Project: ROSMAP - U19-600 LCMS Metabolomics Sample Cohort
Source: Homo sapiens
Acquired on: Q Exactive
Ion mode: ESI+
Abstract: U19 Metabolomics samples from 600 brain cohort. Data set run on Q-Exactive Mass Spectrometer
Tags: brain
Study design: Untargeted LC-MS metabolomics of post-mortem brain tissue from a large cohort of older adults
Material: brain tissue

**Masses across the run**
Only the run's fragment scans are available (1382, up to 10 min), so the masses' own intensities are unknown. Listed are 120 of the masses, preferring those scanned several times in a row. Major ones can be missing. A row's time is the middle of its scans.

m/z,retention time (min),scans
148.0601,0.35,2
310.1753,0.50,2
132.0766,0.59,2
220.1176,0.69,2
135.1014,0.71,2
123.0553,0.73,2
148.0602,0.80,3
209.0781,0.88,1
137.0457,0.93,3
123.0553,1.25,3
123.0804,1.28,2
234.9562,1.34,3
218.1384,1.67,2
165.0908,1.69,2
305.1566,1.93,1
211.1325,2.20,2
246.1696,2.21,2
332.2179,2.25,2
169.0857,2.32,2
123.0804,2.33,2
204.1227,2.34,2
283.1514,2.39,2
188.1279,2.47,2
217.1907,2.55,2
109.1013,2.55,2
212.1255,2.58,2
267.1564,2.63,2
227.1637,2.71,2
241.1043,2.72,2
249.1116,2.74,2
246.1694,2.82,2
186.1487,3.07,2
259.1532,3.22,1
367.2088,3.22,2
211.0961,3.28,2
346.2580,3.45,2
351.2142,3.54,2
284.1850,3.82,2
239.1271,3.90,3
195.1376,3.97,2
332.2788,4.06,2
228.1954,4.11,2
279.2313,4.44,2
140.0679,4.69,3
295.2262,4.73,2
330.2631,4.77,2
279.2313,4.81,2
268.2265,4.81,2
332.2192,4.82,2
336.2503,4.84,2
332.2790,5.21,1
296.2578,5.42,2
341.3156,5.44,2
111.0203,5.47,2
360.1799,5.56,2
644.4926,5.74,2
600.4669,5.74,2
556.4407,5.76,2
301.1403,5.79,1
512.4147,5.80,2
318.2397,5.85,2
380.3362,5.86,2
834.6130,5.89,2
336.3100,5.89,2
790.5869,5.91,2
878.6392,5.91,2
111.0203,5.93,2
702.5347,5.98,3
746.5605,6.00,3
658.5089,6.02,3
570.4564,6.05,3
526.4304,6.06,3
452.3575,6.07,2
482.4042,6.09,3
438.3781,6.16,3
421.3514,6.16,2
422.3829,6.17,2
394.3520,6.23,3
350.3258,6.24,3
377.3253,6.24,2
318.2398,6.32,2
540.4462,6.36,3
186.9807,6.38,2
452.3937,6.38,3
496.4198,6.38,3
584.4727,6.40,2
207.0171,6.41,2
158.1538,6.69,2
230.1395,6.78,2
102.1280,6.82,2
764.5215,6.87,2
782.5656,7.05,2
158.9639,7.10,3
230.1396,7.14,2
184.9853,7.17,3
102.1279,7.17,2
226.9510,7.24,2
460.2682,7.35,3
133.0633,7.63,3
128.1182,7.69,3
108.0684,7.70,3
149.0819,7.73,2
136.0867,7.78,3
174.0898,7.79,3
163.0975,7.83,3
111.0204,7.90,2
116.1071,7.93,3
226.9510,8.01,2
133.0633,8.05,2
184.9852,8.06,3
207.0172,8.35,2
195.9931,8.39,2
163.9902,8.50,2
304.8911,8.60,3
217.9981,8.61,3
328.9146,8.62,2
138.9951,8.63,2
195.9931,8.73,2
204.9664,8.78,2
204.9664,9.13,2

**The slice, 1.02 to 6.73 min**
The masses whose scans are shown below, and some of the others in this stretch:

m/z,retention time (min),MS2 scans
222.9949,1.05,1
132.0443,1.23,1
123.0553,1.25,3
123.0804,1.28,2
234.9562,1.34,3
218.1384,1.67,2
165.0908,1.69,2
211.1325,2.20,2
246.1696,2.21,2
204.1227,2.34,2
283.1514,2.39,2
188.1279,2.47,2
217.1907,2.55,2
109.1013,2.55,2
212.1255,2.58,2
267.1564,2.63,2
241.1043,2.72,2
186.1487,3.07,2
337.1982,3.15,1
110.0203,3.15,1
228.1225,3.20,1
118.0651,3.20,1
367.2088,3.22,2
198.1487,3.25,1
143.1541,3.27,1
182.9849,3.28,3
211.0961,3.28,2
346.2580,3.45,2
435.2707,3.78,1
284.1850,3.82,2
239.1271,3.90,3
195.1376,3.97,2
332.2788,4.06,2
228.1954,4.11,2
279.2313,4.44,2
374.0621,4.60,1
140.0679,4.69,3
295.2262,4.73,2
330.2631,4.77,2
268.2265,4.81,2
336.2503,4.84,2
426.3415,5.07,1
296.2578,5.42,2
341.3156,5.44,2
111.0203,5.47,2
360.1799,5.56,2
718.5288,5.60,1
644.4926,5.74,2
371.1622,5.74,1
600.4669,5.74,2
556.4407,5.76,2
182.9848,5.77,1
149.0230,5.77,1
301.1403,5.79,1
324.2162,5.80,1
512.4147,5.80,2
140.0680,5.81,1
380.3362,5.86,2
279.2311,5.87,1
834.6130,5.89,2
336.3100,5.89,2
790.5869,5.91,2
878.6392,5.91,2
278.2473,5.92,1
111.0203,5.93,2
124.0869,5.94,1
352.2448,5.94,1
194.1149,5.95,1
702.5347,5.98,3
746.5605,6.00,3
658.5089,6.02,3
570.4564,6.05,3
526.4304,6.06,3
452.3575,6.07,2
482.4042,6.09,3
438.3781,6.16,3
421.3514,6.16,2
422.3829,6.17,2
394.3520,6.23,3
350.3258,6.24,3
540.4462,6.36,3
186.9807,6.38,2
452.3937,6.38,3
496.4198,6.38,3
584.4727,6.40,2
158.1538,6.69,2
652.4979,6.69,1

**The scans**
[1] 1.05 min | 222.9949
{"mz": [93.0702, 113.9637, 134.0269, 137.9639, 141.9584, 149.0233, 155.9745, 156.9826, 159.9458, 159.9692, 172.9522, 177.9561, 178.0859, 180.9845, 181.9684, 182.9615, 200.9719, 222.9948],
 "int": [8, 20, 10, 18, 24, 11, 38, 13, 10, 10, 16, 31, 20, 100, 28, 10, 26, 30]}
Tentatively acetazolamide, CC(=O)Nc1nnc(S(N)(=O)=O)s1 (C4H6N4O3S2, [M+H]+). Estimated probability 0.68.
Structure candidates for C4H6N4O3S2 [M+H]+, most likely first: acetazolamide, CC(=O)Nc1nnc(S(N)(=O)=O)s1 68%; none of these 32%
Peak formulas, by exact mass: 222.9948: C4H7N4O3S2+ (precursor); 113.9637: C3NO2S+

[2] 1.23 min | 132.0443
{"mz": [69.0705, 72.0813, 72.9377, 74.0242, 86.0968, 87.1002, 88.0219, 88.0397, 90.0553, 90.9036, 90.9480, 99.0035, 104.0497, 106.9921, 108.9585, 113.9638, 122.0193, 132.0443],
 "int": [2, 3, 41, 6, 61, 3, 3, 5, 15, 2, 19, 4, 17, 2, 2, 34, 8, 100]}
Ion formula probably C8H6NO+. This spectrum alone may not be enough to confirm it. Much of the strong signal is not assigned to this ion.

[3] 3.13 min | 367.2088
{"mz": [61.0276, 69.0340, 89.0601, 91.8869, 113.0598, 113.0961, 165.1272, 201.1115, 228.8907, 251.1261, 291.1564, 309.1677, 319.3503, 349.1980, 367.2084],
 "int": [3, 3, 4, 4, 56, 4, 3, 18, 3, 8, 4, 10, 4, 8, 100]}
Ion formula probably C18H32NaO6+. This scan alone may not settle the call. Estimated probability 0.74.
Peak formulas, by exact mass: 367.2084: C18H32NaO6+ (precursor); 349.1980: C18H30NaO5+ (loss of H2O); 309.1677: C15H26NaO5+ (loss of C3H6O); 291.1564: C15H24NaO4+ (loss of C3H8O2); 251.1261: C12H20NaO4+; 201.1115: C10H17O4+; 165.1272: C11H17O+; 113.0961: C7H13O+; 113.0598: C6H9O2+; 89.0601: C4H9O2+; 69.0340: C4H5O+; 61.0276: C2H5O2+

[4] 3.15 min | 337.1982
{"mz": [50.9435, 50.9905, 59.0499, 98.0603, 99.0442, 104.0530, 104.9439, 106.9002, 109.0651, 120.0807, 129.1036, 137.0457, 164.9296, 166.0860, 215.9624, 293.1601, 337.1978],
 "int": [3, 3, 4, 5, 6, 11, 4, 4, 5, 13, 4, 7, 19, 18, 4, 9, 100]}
Low-mass fragments fit 137.0457 C5H5N4O+, 120.0807 C8H10N+, 109.0651 C7H9O+, 99.0442 C5H7O2+, 98.0603 C5H8NO+. Possible markers: 120.0807 (phenylalanine immonium).

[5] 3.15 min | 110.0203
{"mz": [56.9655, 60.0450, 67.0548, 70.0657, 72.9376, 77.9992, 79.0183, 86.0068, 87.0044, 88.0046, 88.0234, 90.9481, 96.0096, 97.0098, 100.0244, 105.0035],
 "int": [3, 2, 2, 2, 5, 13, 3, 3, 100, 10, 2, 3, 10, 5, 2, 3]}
Likely inorganic or metal-containing ion. This scan alone may not settle the call. Estimated probability 0.89.

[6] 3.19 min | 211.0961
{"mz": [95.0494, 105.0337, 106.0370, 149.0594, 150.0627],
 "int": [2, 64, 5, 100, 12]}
Likely 2-(2-Hydroxyethoxy)ethyl benzoate, O=C(OCCOCCO)c1ccccc1 (C11H14O4, [M+H]+). Estimated probability 0.76. Class: Benzene and substituted derivatives.
Structure candidates for C11H14O4 [M+H]+, most likely first: 2-(2-Hydroxyethoxy)ethyl benzoate, O=C(OCCOCCO)c1ccccc1 76%; none of these 24%
Peak formulas, by exact mass: 149.0594: C9H9O2+ (loss of C2H6O2); 105.0337: C7H5O+ benzoyl

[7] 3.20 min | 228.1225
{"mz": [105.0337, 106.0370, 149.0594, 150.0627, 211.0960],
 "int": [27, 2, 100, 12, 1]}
Appears at about the same time as scan 6, and the two masses fit one molecule, C11H14O4, as [M+H]+ there and [M+NH4]+ here. Likely 2-(2-Hydroxyethoxy)ethyl benzoate, O=C(OCCOCCO)c1ccccc1 (C11H14O4, [M+NH4]+). Estimated probability 0.82.
Structure candidates for C11H14O4 [M+NH4]+, most likely first: 2-(2-Hydroxyethoxy)ethyl benzoate, O=C(OCCOCCO)c1ccccc1 82%; none of these 18%
Peak formulas, by exact mass: 149.0594: C9H9O2+; 105.0337: C7H5O+ benzoyl

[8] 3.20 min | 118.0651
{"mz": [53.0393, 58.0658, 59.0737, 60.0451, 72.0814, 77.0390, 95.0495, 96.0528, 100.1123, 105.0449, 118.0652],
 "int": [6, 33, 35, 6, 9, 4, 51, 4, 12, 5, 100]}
Composition C8H8N+; not identified further.

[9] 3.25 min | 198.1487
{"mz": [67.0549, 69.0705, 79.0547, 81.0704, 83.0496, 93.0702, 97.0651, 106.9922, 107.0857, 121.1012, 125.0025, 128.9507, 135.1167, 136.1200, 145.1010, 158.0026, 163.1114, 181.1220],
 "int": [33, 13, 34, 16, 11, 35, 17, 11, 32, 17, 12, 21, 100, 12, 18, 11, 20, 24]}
Ion formula probably C11H20NO2+. Estimated probability 0.88.
Peak formulas, by exact mass: 181.1220: C11H17O2+ (loss of NH3); 163.1114: C11H15O+ (loss of H2O + NH3); 145.1010: C11H13+ (loss of 2 H2O + NH3); 135.1167: C10H15+ (loss of CH5NO2); 121.1012: C9H13+ (loss of C2H7NO2); 107.0857: C8H11+ (loss of C3H9NO2); 97.0651: C6H9O+; 93.0702: C7H9+; 83.0496: C5H7O+; 81.0704: C6H9+; 79.0547: C6H7+; 69.0705: C5H9+; 67.0549: C5H7+

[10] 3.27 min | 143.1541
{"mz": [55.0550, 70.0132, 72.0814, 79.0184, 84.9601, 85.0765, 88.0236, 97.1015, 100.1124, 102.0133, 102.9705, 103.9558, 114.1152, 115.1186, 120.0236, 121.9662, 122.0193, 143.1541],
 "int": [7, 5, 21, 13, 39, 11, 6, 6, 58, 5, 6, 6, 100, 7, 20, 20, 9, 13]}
C8H19N2+; most likely C8H18N2 as [M+H]+. No structure assigned. Estimated probability 0.73.
Peak formulas, by exact mass: 143.1541: C8H19N2+ (precursor); 100.1124: C6H14N+ (loss of C2H5N); 97.1015: C7H13+ (loss of CH6N2); 85.0765: C4H9N2+ (loss of C4H10); 72.0814: C4H10N+ (loss of C4H9N); 55.0550: C4H7+ (loss of C4H12N2)

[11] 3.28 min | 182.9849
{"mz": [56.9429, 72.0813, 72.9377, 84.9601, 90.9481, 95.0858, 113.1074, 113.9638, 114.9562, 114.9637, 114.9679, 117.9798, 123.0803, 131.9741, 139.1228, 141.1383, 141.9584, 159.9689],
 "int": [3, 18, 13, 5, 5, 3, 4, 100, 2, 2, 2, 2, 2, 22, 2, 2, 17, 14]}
Likely inorganic or metal-containing ion. Estimated probability 0.80.

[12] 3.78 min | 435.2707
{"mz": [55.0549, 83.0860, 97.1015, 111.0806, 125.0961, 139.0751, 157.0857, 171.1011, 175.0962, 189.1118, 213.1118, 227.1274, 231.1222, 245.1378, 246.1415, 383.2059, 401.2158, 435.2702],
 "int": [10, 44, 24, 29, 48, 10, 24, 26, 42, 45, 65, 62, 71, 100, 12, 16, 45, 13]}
Low-mass fragments fit 157.0857 C8H13O3+, 125.0961 C8H13O+, 111.0806 C7H11O+, 97.1015 C7H13+, 83.0860 C6H11+.

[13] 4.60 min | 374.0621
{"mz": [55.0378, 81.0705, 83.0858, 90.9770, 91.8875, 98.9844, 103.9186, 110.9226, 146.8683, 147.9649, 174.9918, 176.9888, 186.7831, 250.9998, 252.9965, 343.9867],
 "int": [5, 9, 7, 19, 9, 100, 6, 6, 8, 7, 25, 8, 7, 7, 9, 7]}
Likely inorganic or metal-containing ion. Estimated probability 0.80.

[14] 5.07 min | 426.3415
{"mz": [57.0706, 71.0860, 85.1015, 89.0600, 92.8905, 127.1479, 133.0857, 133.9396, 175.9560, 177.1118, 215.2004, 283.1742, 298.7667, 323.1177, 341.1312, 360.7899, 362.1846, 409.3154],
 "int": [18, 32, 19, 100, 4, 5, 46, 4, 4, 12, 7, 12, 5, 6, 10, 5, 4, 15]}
Tentatively CCCCCCCCCOCCOCCOCCOCCOCCOCCO or a related isomer (C21H44O7, [M+NH4]+). Estimated probability 0.51.
Structure candidates for C21H44O7 [M+NH4]+, most likely first: CCCCCCCCCOCCOCCOCCOCCOCCOCCO 37%; CC(C)CCCCCCOCCOCCOCCOCCOCCOCCO (in silico) 4%; none of these 59%
Peak formulas, by exact mass: 409.3154: C21H45O7+ (loss of NH3); 215.2004: C13H27O2+; 177.1118: C8H17O4+; 133.0857: C6H13O3+; 127.1479: C9H19+; 89.0600: C4H9O2+; 85.1015: C6H13+; 71.0860: C5H11+; 57.0706: C4H9+

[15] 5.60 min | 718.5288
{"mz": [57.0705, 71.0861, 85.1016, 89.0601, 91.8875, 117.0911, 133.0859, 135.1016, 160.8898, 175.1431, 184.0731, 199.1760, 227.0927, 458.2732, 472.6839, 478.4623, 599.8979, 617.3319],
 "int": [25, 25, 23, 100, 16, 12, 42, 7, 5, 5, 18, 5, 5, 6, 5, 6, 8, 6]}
C35H76NO13+; most likely C35H72O13 as [M+NH4]+. No structure assigned. This scan alone may not settle the call. Estimated probability 0.89.
Structure candidates for C35H72O13 [M+NH4]+, most likely first: CCCCCCCCCCCOCCOCCOCCOCCOCCOCCOCCOCCOCCOCCOCCOCCO 39%; none of these 61%
Peak formulas, by exact mass: 135.1016: C6H15O3+; 133.0859: C6H13O3+; 117.0911: C6H13O2+; 89.0601: C4H9O2+; 85.1016: C6H13+; 71.0861: C5H11+; 57.0705: C4H9+

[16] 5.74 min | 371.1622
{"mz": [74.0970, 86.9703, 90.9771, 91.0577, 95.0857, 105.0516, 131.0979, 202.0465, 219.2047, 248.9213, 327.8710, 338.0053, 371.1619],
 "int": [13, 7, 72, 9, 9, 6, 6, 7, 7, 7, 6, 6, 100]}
Low-mass fragments fit 95.0857 C7H11+, 74.0970 C4H12N+.

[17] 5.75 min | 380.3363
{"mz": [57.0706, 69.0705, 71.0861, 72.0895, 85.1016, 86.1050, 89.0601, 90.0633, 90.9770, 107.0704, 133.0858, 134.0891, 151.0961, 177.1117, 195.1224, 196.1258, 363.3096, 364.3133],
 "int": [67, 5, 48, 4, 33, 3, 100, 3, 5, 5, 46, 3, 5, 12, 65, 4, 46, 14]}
[M+NH4]+ of C20H42O5; probably 3,6,9,12-Tetraoxatetracosan-1-ol, CCCCCCCCCCCCOCCOCCOCCOCCO or a near isomer. Estimated probability 0.79. Class: Organooxygen compounds.
Peak formulas, by exact mass: 195.1224: C8H19O5+; 151.0961: C6H15O4+; 107.0704: C4H11O3+; 85.1016: C6H13+; 71.0861: C5H11+; 69.0705: C5H9+; 57.0706: C4H9+

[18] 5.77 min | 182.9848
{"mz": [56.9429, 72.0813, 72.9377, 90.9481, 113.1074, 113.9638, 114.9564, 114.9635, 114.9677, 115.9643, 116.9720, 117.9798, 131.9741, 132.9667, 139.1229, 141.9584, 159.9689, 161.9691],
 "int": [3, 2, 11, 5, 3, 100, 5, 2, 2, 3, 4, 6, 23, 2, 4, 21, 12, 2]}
Likely inorganic or metal-containing ion. Estimated probability 0.80.

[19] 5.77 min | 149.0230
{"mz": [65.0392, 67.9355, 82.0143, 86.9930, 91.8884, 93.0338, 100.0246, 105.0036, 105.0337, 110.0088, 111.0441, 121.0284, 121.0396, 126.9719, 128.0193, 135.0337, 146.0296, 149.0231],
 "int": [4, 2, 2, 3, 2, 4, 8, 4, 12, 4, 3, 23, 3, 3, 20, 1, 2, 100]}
Composition C8H5O3+; not identified further.

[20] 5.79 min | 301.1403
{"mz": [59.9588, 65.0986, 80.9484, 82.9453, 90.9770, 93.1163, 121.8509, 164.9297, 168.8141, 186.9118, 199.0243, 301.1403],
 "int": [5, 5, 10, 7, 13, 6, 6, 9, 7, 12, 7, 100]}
Ion formula probably C16H22NaO4+. This scan alone may not settle the call.

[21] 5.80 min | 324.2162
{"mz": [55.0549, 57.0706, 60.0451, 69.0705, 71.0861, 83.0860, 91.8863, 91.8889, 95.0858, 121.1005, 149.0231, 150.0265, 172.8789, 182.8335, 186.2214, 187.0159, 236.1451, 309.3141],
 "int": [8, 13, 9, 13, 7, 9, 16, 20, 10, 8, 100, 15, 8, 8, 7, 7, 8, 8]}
Ion formula probably C18H30NO4+. Estimated probability 0.81.
Peak formulas, by exact mass: 149.0231: C8H5O3+; 121.1005: C9H13+; 95.0858: C7H11+; 83.0860: C6H11+; 71.0861: C5H11+; 69.0705: C5H9+; 60.0451: C2H6NO+; 57.0706: C4H9+; 55.0549: C4H7+

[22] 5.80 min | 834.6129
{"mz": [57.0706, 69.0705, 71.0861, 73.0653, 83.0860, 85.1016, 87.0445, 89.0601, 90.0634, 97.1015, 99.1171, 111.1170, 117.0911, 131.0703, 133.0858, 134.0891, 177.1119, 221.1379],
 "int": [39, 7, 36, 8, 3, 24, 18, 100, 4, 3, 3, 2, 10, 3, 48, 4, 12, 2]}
C41H88NO15+; most likely C41H84O15 as [M+NH4]+. No structure assigned. Estimated probability 0.83.
Structure candidates for C41H84O15 [M+NH4]+, most likely first: CCCCCCCCCCCCCOCCOCCOCCOCCOCCOCCOCCOCCOCCOCCOCCOCCOCCOCCO 28%; CC(C)CCCCCCCCCCOCCOCCOCCOCCOCCOCCOCCOCCOCCOCCOCCOCCOCCOCCO 6%; none of these 66%
Peak formulas, by exact mass: 177.1119: C8H17O4+; 133.0858: C6H13O3+; 117.0911: C6H13O2+; 89.0601: C4H9O2+; 87.0445: C4H7O2+; 85.1016: C6H13+; 73.0653: C4H9O+; 71.0861: C5H11+; 69.0705: C5H9+; 57.0706: C4H9+

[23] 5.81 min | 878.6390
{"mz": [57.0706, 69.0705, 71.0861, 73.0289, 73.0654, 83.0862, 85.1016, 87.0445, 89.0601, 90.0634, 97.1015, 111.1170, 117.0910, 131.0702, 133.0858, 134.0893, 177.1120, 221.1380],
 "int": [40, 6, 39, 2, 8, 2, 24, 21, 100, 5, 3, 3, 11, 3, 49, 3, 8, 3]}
Tentatively CCCCCCCCCCCCCOCCOCCOCCOCCOCCOCCOCCOCCOCCOCCOCCOCCOCCOCCOCCO or a related isomer (C43H88O16, [M+NH4]+). Estimated probability 0.51.
Structure candidates for C43H88O16 [M+NH4]+, most likely first: CCCCCCCCCCCCCOCCOCCOCCOCCOCCOCCOCCOCCOCCOCCOCCOCCOCCOCCOCCO 28%; CC(C)CCCCCCCCCCOCCOCCOCCOCCOCCOCCOCCOCCOCCOCCOCCOCCOCCOCCOCCO 7%; none of these 65%
Peak formulas, by exact mass: 177.1120: C8H17O4+; 133.0858: C6H13O3+; 117.0910: C6H13O2+; 89.0601: C4H9O2+; 87.0445: C4H7O2+; 85.1016: C6H13+; 73.0654: C4H9O+; 71.0861: C5H11+; 69.0705: C5H9+; 57.0706: C4H9+

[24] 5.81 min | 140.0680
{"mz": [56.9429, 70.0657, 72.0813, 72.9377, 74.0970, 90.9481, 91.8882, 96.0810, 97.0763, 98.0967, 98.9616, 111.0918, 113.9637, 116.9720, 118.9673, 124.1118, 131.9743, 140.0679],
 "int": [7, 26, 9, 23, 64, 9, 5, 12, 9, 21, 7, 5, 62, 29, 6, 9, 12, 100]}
Not annotated.

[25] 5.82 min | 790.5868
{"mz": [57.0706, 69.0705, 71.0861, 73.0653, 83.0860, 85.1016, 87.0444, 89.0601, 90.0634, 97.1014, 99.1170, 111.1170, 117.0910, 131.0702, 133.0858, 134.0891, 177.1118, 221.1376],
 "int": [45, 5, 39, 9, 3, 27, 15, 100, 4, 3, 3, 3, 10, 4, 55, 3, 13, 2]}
C39H84NO14+; most likely C39H80O14 as [M+NH4]+. No structure assigned. Estimated probability 0.90. Class: Organooxygen compounds.
Structure candidates for C39H80O14 [M+NH4]+, most likely first: CCCCCCCCCCCCCOCCOCCOCCOCCOCCOCCOCCOCCOCCOCCOCCOCCOCCO 26%; CC(C)CCCCCCCCCCOCCOCCOCCOCCOCCOCCOCCOCCOCCOCCOCCOCCOCCO 5%; none of these 69%
Peak formulas, by exact mass: 177.1118: C8H17O4+; 133.0858: C6H13O3+; 117.0910: C6H13O2+; 89.0601: C4H9O2+; 87.0444: C4H7O2+; 85.1016: C6H13+; 73.0653: C4H9O+; 71.0861: C5H11+; 69.0705: C5H9+; 57.0706: C4H9+

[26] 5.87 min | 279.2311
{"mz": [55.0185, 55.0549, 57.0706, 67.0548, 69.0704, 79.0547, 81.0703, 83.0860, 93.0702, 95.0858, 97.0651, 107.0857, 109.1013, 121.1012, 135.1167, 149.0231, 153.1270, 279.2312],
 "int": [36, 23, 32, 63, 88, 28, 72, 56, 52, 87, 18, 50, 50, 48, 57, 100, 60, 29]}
Composition C18H31O2+; not identified further. Estimated probability 1.00. Class: Fatty Acyls.
Peak formulas, by exact mass: 279.2312: C18H31O2+ (precursor); 153.1270: C10H17O+; 135.1167: C10H15+; 121.1012: C9H13+; 109.1013: C8H13+; 107.0857: C8H11+; 97.0651: C6H9O+; 95.0858: C7H11+; 93.0702: C7H9+; 83.0860: C6H11+; 81.0703: C6H9+; 79.0547: C6H7+; 69.0704: C5H9+; 67.0548: C5H7+; 57.0706: C4H9+; 55.0549: C4H7+; 55.0185: C3H3O+

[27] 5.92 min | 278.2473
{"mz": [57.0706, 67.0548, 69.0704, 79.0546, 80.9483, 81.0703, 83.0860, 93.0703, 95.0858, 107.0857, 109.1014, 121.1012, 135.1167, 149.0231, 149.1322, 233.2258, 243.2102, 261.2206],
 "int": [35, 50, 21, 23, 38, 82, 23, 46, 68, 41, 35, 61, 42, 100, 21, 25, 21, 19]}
Ion formula probably C18H32NO+. Estimated probability 0.88.
Peak formulas, by exact mass: 261.2206: C18H29O+ (loss of NH3); 243.2102: C18H27+ (loss of H2O + NH3); 233.2258: C17H29+ (loss of CH3NO); 149.1322: C11H17+; 135.1167: C10H15+; 121.1012: C9H13+; 109.1014: C8H13+; 107.0857: C8H11+; 95.0858: C7H11+; 93.0703: C7H9+; 83.0860: C6H11+; 81.0703: C6H9+; 79.0546: C6H7+; 69.0704: C5H9+; 67.0548: C5H7+; 57.0706: C4H9+

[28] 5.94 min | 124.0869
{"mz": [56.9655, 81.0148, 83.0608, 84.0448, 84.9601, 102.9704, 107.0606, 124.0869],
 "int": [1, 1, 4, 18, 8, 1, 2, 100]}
Ion formula probably C6H10N3+.

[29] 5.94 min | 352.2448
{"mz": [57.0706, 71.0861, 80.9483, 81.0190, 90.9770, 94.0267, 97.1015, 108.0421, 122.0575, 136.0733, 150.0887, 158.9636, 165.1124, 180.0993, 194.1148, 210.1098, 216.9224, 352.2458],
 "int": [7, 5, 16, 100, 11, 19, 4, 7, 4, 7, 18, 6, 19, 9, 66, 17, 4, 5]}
C18H35NNaO4+; most likely C18H35NO4 as [M+Na]+. No structure assigned. Estimated probability 0.76.
Structure candidates for C18H35NO4 [M+Na]+, most likely first: CCCCCCCCC1OOC(CCCCCCCC(N)=O)O1 (in silico) 19%; none of these 81%
Peak formulas, by exact mass: 352.2458: C18H35NNaO4+ (precursor); 210.1098: C9H17NNaO3+; 194.1148: C9H17NNaO2+; 180.0993: C8H15NNaO2+; 165.1124: C7H17O4+; 150.0887: C7H13NNaO+; 136.0733: C6H11NNaO+; 122.0575: C5H9NNaO+; 108.0421: C4H7NNaO+; 97.1015: C7H13+; 94.0267: C3H5NNaO+; 71.0861: C5H11+; 57.0706: C4H9+

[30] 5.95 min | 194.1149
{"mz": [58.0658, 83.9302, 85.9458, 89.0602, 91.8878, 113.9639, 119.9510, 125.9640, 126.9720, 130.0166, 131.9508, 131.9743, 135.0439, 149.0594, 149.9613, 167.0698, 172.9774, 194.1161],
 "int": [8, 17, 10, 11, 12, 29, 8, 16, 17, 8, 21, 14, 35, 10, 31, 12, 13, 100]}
Likely inorganic or metal-containing ion. This scan alone may not settle the call. Estimated probability 0.78.

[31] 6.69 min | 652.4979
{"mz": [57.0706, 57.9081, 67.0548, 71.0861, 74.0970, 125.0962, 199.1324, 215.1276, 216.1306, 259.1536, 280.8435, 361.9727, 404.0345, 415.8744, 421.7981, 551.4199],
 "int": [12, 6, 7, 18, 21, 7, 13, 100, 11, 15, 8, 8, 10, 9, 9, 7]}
Ion formula probably C34H70NO10+. This spectrum alone may not be enough to confirm it. Estimated probability 0.73.
Peak formulas, by exact mass: 259.1536: C13H23O5+; 215.1276: C11H19O4+; 199.1324: C11H19O3+; 125.0962: C8H13O+; 71.0861: C5H11+; 67.0548: C5H7+; 57.0706: C4H9+

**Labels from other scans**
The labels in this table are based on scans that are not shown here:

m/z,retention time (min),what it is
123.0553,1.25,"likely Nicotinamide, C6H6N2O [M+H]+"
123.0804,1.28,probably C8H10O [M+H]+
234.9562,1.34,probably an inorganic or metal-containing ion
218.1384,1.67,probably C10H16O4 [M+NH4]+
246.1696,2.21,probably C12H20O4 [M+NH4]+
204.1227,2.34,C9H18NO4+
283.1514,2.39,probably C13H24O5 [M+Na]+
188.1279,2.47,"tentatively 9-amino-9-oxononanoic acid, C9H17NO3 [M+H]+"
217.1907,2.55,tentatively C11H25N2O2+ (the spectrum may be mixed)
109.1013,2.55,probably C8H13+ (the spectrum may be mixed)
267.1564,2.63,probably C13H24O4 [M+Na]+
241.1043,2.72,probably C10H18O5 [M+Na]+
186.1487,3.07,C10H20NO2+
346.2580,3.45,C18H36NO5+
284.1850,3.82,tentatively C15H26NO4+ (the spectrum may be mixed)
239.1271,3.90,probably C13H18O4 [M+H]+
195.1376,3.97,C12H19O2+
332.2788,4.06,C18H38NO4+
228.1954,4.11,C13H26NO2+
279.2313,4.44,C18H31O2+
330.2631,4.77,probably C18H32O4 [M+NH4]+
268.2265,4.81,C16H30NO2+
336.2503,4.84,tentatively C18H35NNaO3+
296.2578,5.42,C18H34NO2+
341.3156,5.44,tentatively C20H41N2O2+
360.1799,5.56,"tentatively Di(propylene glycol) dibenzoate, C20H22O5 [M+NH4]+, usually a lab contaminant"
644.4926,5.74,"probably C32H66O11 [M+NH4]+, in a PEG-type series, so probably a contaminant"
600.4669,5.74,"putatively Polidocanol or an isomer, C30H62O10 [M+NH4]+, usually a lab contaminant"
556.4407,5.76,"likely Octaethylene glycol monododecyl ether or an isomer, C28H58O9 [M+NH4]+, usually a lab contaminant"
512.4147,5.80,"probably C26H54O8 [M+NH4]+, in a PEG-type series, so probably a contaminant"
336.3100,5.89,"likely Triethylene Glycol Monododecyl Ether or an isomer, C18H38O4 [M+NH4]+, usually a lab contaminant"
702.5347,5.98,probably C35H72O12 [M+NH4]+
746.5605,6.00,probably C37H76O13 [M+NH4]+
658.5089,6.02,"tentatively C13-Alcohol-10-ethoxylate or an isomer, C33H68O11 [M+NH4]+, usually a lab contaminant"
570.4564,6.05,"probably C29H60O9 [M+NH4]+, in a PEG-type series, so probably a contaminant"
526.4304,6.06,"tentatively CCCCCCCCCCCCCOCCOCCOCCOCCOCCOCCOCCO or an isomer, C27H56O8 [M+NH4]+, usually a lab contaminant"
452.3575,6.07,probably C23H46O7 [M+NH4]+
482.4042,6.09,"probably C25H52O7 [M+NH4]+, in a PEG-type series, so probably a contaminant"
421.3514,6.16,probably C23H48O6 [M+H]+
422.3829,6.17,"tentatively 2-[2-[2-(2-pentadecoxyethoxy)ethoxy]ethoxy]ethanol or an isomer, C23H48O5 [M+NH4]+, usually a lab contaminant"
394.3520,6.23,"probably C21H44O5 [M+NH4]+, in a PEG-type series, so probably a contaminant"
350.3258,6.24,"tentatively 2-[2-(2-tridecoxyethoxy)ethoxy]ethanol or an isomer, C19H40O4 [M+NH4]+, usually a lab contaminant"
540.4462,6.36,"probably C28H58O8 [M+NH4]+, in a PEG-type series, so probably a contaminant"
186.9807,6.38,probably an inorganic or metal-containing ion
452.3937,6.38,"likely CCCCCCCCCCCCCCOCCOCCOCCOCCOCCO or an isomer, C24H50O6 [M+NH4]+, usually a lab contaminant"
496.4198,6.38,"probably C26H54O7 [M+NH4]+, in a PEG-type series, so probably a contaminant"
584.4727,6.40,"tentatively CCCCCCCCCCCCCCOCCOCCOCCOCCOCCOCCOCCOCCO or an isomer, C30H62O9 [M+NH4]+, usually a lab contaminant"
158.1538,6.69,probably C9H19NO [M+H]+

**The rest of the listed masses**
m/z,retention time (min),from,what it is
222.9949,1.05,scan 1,"tentatively acetazolamide, C4H6N4O3S2 [M+H]+"
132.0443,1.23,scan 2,tentatively C8H6NO+ (the spectrum may be mixed)
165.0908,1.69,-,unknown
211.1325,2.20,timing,probably [M+H-H2O]+ of the molecule that gives 246.1696 (C12H20O4)
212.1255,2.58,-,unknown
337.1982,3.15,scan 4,unknown
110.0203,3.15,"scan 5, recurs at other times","probably an inorganic or metal-containing ion (perhaps background, or a peak's tail)"
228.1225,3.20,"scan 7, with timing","probably [M+NH4]+ of the molecule that gives 211.0961 (likely 2-(2-Hydroxyethoxy)ethyl benzoate), usually a lab contaminant"
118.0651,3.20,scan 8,probably C8H8N+
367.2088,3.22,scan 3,tentatively C18H32NaO6+
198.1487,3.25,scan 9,tentatively C11H20NO2+
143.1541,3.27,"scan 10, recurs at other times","probably C8H18N2 [M+H]+ (perhaps background, or a peak's tail)"
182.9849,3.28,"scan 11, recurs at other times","probably an inorganic or metal-containing ion (perhaps background, or a peak's tail)"
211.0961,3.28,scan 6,"likely 2-(2-Hydroxyethoxy)ethyl benzoate, C11H14O4 [M+H]+, usually a lab contaminant"
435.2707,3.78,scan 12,unknown
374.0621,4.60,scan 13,probably an inorganic or metal-containing ion
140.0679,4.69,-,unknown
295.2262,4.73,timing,probably [M+H-H2O]+ of the molecule that gives 330.2631 (C18H32O4)
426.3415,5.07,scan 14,"tentatively CCCCCCCCCOCCOCCOCCOCCOCCOCCO or an isomer, C21H44O7 [M+NH4]+, usually a lab contaminant"
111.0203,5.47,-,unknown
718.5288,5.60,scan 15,probably C35H72O13 [M+NH4]+
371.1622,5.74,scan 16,unknown
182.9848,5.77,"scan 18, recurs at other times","probably an inorganic or metal-containing ion (perhaps background, or a peak's tail)"
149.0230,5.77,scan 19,probably C8H5O3+
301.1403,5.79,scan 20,tentatively C16H22NaO4+
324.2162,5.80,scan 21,tentatively C18H30NO4+
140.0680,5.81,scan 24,unknown
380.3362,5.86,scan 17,"likely 3,6,9,12-Tetraoxatetracosan-1-ol or an isomer, C20H42O5 [M+NH4]+, usually a lab contaminant"
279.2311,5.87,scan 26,C18H31O2+
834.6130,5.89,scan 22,probably C41H84O15 [M+NH4]+
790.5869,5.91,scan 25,probably C39H80O14 [M+NH4]+
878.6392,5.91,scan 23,"tentatively CCCCCCCCCCCCCOCCOCCOCCOCCOCCOCCOCCOCCOCCOCCOCCOCCOCCOCCOCCO or an isomer, C43H88O16 [M+NH4]+, usually a lab contaminant"
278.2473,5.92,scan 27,tentatively C18H32NO+
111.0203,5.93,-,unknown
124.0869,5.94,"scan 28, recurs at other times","tentatively C6H10N3+ (perhaps background, or a peak's tail)"
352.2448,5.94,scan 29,probably C18H35NO4 [M+Na]+
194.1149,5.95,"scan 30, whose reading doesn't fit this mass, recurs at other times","unknown (perhaps background, or a peak's tail)"
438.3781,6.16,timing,probably [M+NH4]+ of the molecule that gives 421.3514 (C23H48O6)
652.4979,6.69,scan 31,tentatively C34H70NO10+

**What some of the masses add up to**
- At 2.21 min, 2 masses probably come from one molecule, C12H20O4: 246.1696 [M+NH4]+ and 211.1325 [M+H-H2O]+.
- At 3.28 min, 2 masses probably come from one molecule, likely 2-(2-Hydroxyethoxy)ethyl benzoate (C11H14O4), usually a lab contaminant: 211.0961 [M+H]+ and 228.1225 [M+NH4]+.
- At 4.77 min, 2 masses probably come from one molecule, C18H32O4: 330.2631 [M+NH4]+ and 295.2262 [M+H-H2O]+.
- At 6.16 min, 2 masses probably come from one molecule, C23H48O6: 421.3514 [M+H]+ and 438.3781 [M+NH4]+.